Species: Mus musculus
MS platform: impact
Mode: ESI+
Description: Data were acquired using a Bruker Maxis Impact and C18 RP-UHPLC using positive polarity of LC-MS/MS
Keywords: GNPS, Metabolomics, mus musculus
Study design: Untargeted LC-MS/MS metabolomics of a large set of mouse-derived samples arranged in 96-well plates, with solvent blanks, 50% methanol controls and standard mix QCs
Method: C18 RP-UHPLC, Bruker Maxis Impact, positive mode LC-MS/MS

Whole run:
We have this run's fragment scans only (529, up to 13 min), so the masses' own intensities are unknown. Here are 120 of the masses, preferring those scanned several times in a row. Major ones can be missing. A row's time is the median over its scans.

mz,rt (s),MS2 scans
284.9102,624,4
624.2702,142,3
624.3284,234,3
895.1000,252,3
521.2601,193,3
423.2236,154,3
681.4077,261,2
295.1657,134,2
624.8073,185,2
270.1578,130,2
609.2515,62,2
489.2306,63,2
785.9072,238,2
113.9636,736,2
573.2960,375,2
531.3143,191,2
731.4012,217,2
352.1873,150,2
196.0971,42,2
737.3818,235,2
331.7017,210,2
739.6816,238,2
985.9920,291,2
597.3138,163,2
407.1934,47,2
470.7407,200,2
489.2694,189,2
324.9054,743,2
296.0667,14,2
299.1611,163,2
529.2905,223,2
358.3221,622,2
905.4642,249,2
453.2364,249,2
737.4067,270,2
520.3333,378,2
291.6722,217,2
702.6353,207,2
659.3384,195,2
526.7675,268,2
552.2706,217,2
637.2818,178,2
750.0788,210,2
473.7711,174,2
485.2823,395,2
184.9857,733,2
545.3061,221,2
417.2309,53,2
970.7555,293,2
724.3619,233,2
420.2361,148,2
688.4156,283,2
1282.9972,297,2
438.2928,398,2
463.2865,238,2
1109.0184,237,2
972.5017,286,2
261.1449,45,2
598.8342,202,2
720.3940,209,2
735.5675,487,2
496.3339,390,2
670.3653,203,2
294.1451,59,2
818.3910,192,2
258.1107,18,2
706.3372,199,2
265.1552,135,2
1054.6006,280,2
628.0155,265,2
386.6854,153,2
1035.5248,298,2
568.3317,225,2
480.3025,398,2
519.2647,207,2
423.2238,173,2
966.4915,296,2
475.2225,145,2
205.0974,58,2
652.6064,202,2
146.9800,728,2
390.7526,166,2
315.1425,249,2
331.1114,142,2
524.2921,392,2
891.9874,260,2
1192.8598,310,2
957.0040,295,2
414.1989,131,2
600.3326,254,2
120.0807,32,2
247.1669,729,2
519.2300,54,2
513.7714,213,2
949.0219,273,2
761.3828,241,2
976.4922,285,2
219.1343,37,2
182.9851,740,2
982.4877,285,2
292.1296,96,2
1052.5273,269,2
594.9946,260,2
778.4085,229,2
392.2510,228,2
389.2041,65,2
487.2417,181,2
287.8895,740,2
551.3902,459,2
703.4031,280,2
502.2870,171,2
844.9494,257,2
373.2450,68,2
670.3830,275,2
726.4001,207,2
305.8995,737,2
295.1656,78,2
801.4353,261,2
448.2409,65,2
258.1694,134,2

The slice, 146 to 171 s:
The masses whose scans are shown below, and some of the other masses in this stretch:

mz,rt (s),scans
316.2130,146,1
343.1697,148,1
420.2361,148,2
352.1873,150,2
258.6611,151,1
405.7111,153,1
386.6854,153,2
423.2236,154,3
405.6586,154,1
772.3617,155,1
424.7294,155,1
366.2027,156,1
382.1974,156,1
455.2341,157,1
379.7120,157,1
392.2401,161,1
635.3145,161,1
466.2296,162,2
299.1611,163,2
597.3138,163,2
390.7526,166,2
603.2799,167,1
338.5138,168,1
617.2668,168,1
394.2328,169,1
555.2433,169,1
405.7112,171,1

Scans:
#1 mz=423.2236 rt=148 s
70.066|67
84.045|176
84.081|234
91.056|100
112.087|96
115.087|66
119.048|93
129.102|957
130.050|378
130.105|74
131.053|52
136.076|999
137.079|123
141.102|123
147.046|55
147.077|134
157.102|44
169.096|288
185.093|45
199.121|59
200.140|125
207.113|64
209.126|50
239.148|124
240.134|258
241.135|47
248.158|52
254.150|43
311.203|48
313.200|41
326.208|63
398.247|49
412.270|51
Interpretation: C20H31N4O6+; most likely C20H30N4O6 as [M+H]+. No structure assigned. A better scan would help confirm this. Estimated probability 0.77.
Peaks:
  84.045 C4H6NO+
  84.081 C5H10N+
  112.087 C5H10N3+
  119.048 C8H7O+
  129.102 C6H13N2O+
  130.050 C5H8NO3+
  136.076 C8H10NO+
  141.102 C7H13N2O+
  147.077 C5H11N2O3+
  157.102 C12H13+
  169.096 C8H13N2O2+
  200.140 C9H18N3O2+
  207.113 C11H15N2O2+
  239.148 C10H23O6+
  240.134 C11H18N3O3+
  248.158 C10H22N3O4+
  254.150 C12H20N3O3+
  326.208 C16H28N3O4+ loss of C4H3NO2

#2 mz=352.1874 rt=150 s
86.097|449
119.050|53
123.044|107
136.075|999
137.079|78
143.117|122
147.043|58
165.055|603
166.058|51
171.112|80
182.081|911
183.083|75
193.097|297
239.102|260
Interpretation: [M+H]+ of C17H25N3O5; a weak lead is Leu-Gly-Tyr, CC(C)CC(N)C(=O)NCC(=O)NC(Cc1ccc(O)cc1)C(=O)O or something close to it. Estimated probability 0.51. Likely class: Polypeptides.
Peaks:
  86.097 C5H12N+
  119.050 C8H7O+
  123.044 C7H7O2+
  136.075 C8H10NO+
  147.043 C9H7O2+
  165.055 C9H9O3+
  171.112 C8H15N2O2+
  182.081 C9H12NO3+
  193.097 C10H13N2O2+
  239.102 C11H15N2O4+

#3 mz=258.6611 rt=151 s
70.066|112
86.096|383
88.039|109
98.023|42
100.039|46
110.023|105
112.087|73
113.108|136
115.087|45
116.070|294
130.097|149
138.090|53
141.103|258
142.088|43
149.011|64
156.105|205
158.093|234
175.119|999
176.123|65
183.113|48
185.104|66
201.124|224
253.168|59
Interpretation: No confident match or formula.

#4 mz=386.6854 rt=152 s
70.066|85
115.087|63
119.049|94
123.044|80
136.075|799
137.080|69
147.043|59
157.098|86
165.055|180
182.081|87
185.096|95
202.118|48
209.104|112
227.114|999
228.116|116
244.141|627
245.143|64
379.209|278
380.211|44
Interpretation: Low-mass fragments fit 123.044 C7H7O2+, 115.087 C5H11N2O+, 70.066 C4H8N+.

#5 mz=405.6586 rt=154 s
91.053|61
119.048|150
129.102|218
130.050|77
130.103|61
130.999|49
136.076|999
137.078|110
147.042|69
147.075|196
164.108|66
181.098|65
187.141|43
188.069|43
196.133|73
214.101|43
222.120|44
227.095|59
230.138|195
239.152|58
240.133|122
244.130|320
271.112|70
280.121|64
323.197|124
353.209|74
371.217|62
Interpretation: Low-mass fragments fit 147.075 C5H11N2O3+, 136.076 C8H10NO+, 130.050 C5H8NO3+, 91.053 C7H7+. Often a marker: 136.076 (tyrosine immonium); isomers are possible.

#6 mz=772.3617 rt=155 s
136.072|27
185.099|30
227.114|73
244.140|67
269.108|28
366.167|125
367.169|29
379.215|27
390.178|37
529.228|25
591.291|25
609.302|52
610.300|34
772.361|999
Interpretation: C35H50N9O11+; most likely C35H49N9O11 as [M+H]+. No structure assigned. A better scan would help confirm this. Estimated probability 0.81.
Ranked candidates for C35H49N9O11 [M+H]+:
  N=C(N)NCCCC(NC(=O)C(N)CO)C(=O)NC(Cc1ccc(O)cc1)C(=O)N1CCCC1C(=O)NC(CO)C(=O)NC(Cc1ccc(O)cc1)C(=O)O (in silico), p=0.16
  not listed, p=0.84
Peaks:
  136.072 C3H10N3O3+
  227.114 C9H15N4O3+
  244.140 C9H18N5O3+
  379.215 C27H27N2+
  529.228 C26H33N4O8+
  772.361 C35H50N9O11+ (precursor)

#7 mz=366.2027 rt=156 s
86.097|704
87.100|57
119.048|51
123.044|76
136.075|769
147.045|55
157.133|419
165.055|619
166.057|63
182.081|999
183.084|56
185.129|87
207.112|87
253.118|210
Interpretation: C18H28N3O5+; most likely C18H27N3O5 as [M+H]+. No structure assigned. Estimated probability 1.00.
Ranked candidates for C18H27N3O5 [M+H]+:
  Ile-Ala-Tyr, CCC(C)C(N)C(=O)NC(C)C(=O)NC(Cc1ccc(O)cc1)C(=O)O, p=0.07
  Leu-Ala-Tyr, CC(C)CC(N)C(=O)NC(C)C(=O)NC(Cc1ccc(O)cc1)C(=O)O, p=0.06
  not listed, p=0.87
Peaks:
  86.097 C5H12N+
  119.048 C8H7O+
  123.044 C7H7O2+
  136.075 C8H10NO+
  157.133 C8H17N2O+
  165.055 C9H9O3+
  182.081 C9H12NO3+
  185.129 C9H17N2O2+
  207.112 C11H15N2O2+
  253.118 C12H17N2O4+

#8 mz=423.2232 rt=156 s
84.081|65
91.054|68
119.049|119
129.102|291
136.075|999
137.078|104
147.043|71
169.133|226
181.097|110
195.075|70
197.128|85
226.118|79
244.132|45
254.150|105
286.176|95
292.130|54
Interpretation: [M+H]+ of C20H30N4O6; a weak lead is Tyr-Leu-Gln, CC(C)CC(NC(=O)C(N)Cc1ccc(O)cc1)C(=O)NC(CCC(N)=O)C(=O)O or something close to it. Estimated probability 0.51.
Peaks:
  84.081 C5H10N+
  91.054 C7H7+
  119.049 C8H7O+
  129.102 C6H13N2O+
  136.075 C8H10NO+
  147.043 C9H7O2+
  169.133 C9H17N2O+
  181.097 C9H13N2O2+
  195.075 C9H11N2O3+
  197.128 C10H17N2O2+
  226.118 C10H16N3O3+
  244.132 C15H18NO2+
  254.150 C12H20N3O3+
  286.176 C13H24N3O4+
  292.130 C14H18N3O4+

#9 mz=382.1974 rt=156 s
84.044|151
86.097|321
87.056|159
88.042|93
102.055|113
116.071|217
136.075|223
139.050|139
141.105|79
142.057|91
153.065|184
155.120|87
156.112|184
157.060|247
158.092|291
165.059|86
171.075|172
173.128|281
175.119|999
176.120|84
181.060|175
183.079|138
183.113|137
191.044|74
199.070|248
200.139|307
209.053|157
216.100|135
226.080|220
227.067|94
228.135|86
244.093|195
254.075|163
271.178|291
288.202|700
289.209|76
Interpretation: [M+H]+ of C18H27N3O6; a weak lead is Leu-Tyr-Ser, CC(C)CC(N)C(=O)NC(Cc1ccc(O)cc1)C(=O)NC(CO)C(=O)O or something close to it. A better scan would help confirm this. Estimated probability 0.51.
Peaks:
  84.044 C4H6NO+
  86.097 C5H12N+
  87.056 C3H7N2O+
  102.055 C4H8NO2+
  116.071 C5H10NO2+
  136.075 C8H10NO+
  139.050 C6H7N2O2+
  153.065 C7H9N2O2+
  156.112 C7H14N3O+
  157.060 C6H9N2O3+
  158.092 C6H12N3O2+
  171.075 C7H11N2O3+
  173.128 C8H17N2O2+
  181.060 C8H9N2O3+
  183.079 C11H9N3+•
  183.113 C9H15N2O2+
  191.044 C9H7N2O3+
  199.070 C8H11N2O4+
  200.139 C9H18N3O2+
  244.093 C9H14N3O5+
  254.075 C10H12N3O5+
  271.178 C17H23N2O+

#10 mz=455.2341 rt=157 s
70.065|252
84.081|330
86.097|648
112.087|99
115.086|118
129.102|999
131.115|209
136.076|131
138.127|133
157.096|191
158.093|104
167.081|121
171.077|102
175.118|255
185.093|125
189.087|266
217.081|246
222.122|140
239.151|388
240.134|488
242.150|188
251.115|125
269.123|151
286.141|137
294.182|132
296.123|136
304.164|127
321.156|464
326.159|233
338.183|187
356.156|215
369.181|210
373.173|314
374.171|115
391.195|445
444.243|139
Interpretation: Low-mass fragments fit 138.127 C9H16N+, 136.076 C8H10NO+, 115.086 C5H11N2O+, 86.097 C5H12N+, 84.081 C5H10N+, 70.065 C4H8N+. Often a marker: 86.097 (leucine or isoleucine immonium), 84.081 (lysine or pipecolate immonium), 70.065 (proline immonium); isomers are possible.

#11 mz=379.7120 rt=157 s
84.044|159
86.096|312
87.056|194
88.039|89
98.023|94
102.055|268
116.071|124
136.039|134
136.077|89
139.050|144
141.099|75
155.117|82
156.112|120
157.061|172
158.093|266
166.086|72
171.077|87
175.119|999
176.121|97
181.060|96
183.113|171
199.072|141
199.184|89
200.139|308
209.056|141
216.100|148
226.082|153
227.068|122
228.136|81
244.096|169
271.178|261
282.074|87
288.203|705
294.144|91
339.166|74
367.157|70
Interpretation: Low-mass fragments fit 156.112 C7H14N3O+, 139.050 C6H7N2O2+, 116.071 C5H10NO2+, 102.055 C4H8NO2+, 98.023 C4H4NO2+, 88.039 C3H6NO2+, 87.056 C3H7N2O+, 86.096 C5H12N+, 84.044 C4H6NO+. Often a marker: 86.096 (leucine or isoleucine immonium), 84.044 (glutamate or glutamine fragment); isomers are possible.

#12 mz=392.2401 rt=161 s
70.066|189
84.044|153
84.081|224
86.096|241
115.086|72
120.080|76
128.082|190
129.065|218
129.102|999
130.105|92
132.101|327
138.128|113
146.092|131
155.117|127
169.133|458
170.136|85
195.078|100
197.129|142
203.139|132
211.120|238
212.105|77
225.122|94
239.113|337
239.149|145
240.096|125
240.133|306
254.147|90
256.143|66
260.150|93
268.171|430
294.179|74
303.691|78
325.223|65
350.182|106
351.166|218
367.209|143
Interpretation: Low-mass fragments fit 146.092 C5H12N3O2+, 138.128 C9H16N+, 129.102 C6H13N2O+, 129.065 C5H9N2O2+, 120.080 C8H10N+, 115.086 C5H11N2O+, 86.096 C5H12N+, 84.081 C5H10N+, 84.044 C4H6NO+, 70.066 C4H8N+. Often a marker: 86.096 (leucine or isoleucine immonium), 84.081 (lysine or pipecolate immonium), 84.044 (glutamate or glutamine fragment); isomers are possible.

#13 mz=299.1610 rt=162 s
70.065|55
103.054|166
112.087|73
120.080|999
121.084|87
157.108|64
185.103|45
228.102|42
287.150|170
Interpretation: Low-mass fragments fit 157.108 C6H13N4O+, 120.080 C8H10N+, 103.054 C8H7+, 70.065 C4H8N+. Often a marker: 120.080 (phenylalanine immonium); isomers are possible.

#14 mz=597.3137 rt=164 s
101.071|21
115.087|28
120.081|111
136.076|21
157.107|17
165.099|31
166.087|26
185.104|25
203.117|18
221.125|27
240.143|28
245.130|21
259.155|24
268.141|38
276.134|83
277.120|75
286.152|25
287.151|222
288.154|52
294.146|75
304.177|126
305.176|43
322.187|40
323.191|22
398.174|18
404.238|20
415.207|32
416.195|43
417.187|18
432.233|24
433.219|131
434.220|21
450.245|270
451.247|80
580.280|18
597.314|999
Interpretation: C29H41N8O6+; most likely C29H40N8O6 as [M+H]+. No structure assigned. Estimated probability 0.89. Likely class: Polypeptides. A better scan would help confirm this.
Ranked candidates for C29H40N8O6 [M+H]+:
  N=C(N)NCCCC(NC(=O)C(N)Cc1ccccc1)C(=O)NC(CCC(N)=O)C(=O)NC(Cc1ccccc1)C(=O)O (in silico), p=0.19
  not listed, p=0.81
Peaks:
  101.071 C4H9N2O+
  115.087 C5H11N2O+
  120.081 C8H10N+
  136.076 C8H10NO+
  166.087 C9H12NO2+
  185.104 C7H13N4O2+
  203.117 C12H15N2O+
  268.141 C11H18N5O3+
  276.134 C14H18N3O3+
  304.177 C15H22N5O2+
  305.176 C19H21N4+
  322.187 C15H24N5O3+
  415.207 C20H27N6O4+
  416.195 C25H26N3O3+
  417.187 C19H25N6O5+
  432.233 C20H30N7O4+
  433.219 C20H29N6O5+
  450.245 C20H32N7O5+
  597.314 C29H41N8O6+ (precursor)

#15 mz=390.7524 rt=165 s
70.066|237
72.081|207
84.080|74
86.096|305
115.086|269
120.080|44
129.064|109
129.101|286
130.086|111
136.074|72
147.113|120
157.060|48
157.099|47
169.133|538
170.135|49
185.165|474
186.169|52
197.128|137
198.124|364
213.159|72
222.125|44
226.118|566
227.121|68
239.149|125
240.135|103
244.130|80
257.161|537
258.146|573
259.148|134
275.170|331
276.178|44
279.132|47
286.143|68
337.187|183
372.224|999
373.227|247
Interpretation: Low-mass fragments fit 115.086 C5H11N2O+, 86.096 C5H12N+, 84.080 C5H10N+, 72.081 C4H10N+, 70.066 C4H8N+. Often a marker: 86.096 (leucine or isoleucine immonium), 70.066 (proline immonium); isomers are possible.

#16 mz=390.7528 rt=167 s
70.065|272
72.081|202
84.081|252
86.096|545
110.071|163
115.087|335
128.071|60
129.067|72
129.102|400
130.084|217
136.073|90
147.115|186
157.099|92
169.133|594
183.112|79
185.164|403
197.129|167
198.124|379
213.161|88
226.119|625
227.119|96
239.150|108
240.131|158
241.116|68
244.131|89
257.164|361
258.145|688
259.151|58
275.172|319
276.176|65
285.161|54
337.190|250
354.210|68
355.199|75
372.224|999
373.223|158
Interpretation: Low-mass fragments fit 128.071 C6H10NO2+, 115.087 C5H11N2O+, 86.096 C5H12N+, 84.081 C5H10N+, 72.081 C4H10N+, 70.065 C4H8N+. Often a marker: 86.096 (leucine or isoleucine immonium), 84.081 (lysine or pipecolate immonium), 70.065 (proline immonium); isomers are possible.

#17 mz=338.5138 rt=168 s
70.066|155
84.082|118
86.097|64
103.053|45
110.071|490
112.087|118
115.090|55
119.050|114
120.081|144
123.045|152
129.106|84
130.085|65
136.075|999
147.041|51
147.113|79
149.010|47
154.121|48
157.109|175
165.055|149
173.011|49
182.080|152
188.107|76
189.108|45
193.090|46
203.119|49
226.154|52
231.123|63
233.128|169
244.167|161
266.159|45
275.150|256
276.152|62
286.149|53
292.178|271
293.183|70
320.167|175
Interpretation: Low-mass fragments fit 120.081 C8H10N+, 86.097 C5H12N+, 70.066 C4H8N+. Often a marker: 70.066 (proline immonium); isomers are possible.

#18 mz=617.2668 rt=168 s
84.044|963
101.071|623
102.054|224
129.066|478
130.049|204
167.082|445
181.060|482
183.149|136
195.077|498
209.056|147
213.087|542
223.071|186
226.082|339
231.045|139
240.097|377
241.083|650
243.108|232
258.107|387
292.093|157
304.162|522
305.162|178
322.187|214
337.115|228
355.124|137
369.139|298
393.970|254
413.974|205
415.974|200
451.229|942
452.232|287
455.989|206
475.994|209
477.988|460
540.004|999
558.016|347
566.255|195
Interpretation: Low-mass fragments fit 130.049 C5H8NO3+, 129.066 C5H9N2O2+, 102.054 C4H8NO2+, 101.071 C4H9N2O+, 84.044 C4H6NO+. Often a marker: 84.044 (glutamate or glutamine fragment); isomers are possible.

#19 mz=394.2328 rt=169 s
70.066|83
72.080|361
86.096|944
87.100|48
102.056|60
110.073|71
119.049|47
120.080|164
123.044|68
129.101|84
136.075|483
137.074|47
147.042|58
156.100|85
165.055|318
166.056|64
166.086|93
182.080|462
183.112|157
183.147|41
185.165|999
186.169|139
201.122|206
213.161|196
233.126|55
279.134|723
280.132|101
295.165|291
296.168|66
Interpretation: [M+H]+ of C20H31N3O5; a weak lead is Val-Ile-Tyr, CCC(C)C(NC(=O)C(N)C(C)C)C(=O)NC(Cc1ccc(O)cc1)C(=O)O or something close to it. Estimated probability 0.51.
Peaks:
  72.080 C4H10N+
  86.096 C5H12N+
  119.049 C8H7O+
  120.080 C8H10N+
  123.044 C7H7O2+
  136.075 C8H10NO+
  165.055 C9H9O3+
  166.086 C9H12NO2+
  182.080 C9H12NO3+
  183.112 C9H15N2O2+
  185.165 C10H21N2O+
  201.122 C9H17N2O3+
  279.134 C14H19N2O4+
  280.132 C18H18NO2+
  295.165 C15H23N2O4+ loss of C5H9NO

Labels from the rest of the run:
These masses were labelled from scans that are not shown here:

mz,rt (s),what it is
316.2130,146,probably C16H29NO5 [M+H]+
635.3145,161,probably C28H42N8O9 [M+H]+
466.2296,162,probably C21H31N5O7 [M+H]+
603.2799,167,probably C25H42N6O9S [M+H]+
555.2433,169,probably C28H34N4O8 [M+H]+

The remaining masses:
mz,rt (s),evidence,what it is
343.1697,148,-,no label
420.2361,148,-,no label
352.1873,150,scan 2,"tentatively Leu-Gly-Tyr or an isomer, C17H25N3O5 [M+H]+"
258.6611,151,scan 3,no label
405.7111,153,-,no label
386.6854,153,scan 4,no label
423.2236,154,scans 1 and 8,"tentatively Tyr-Leu-Gln or an isomer, C20H30N4O6 [M+H]+"
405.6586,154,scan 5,no label
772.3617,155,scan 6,probably C35H49N9O11 [M+H]+
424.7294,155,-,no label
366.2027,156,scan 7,probably C18H27N3O5 [M+H]+
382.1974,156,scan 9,"tentatively Leu-Tyr-Ser or an isomer, C18H27N3O6 [M+H]+"
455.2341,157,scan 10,no label
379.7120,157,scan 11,no label
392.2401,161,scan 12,no label
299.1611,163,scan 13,no label
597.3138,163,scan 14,probably C29H40N8O6 [M+H]+
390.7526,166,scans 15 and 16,no label
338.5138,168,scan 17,no label
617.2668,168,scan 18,no label
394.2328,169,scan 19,"tentatively Val-Ile-Tyr or an isomer, C20H31N3O5 [M+H]+"
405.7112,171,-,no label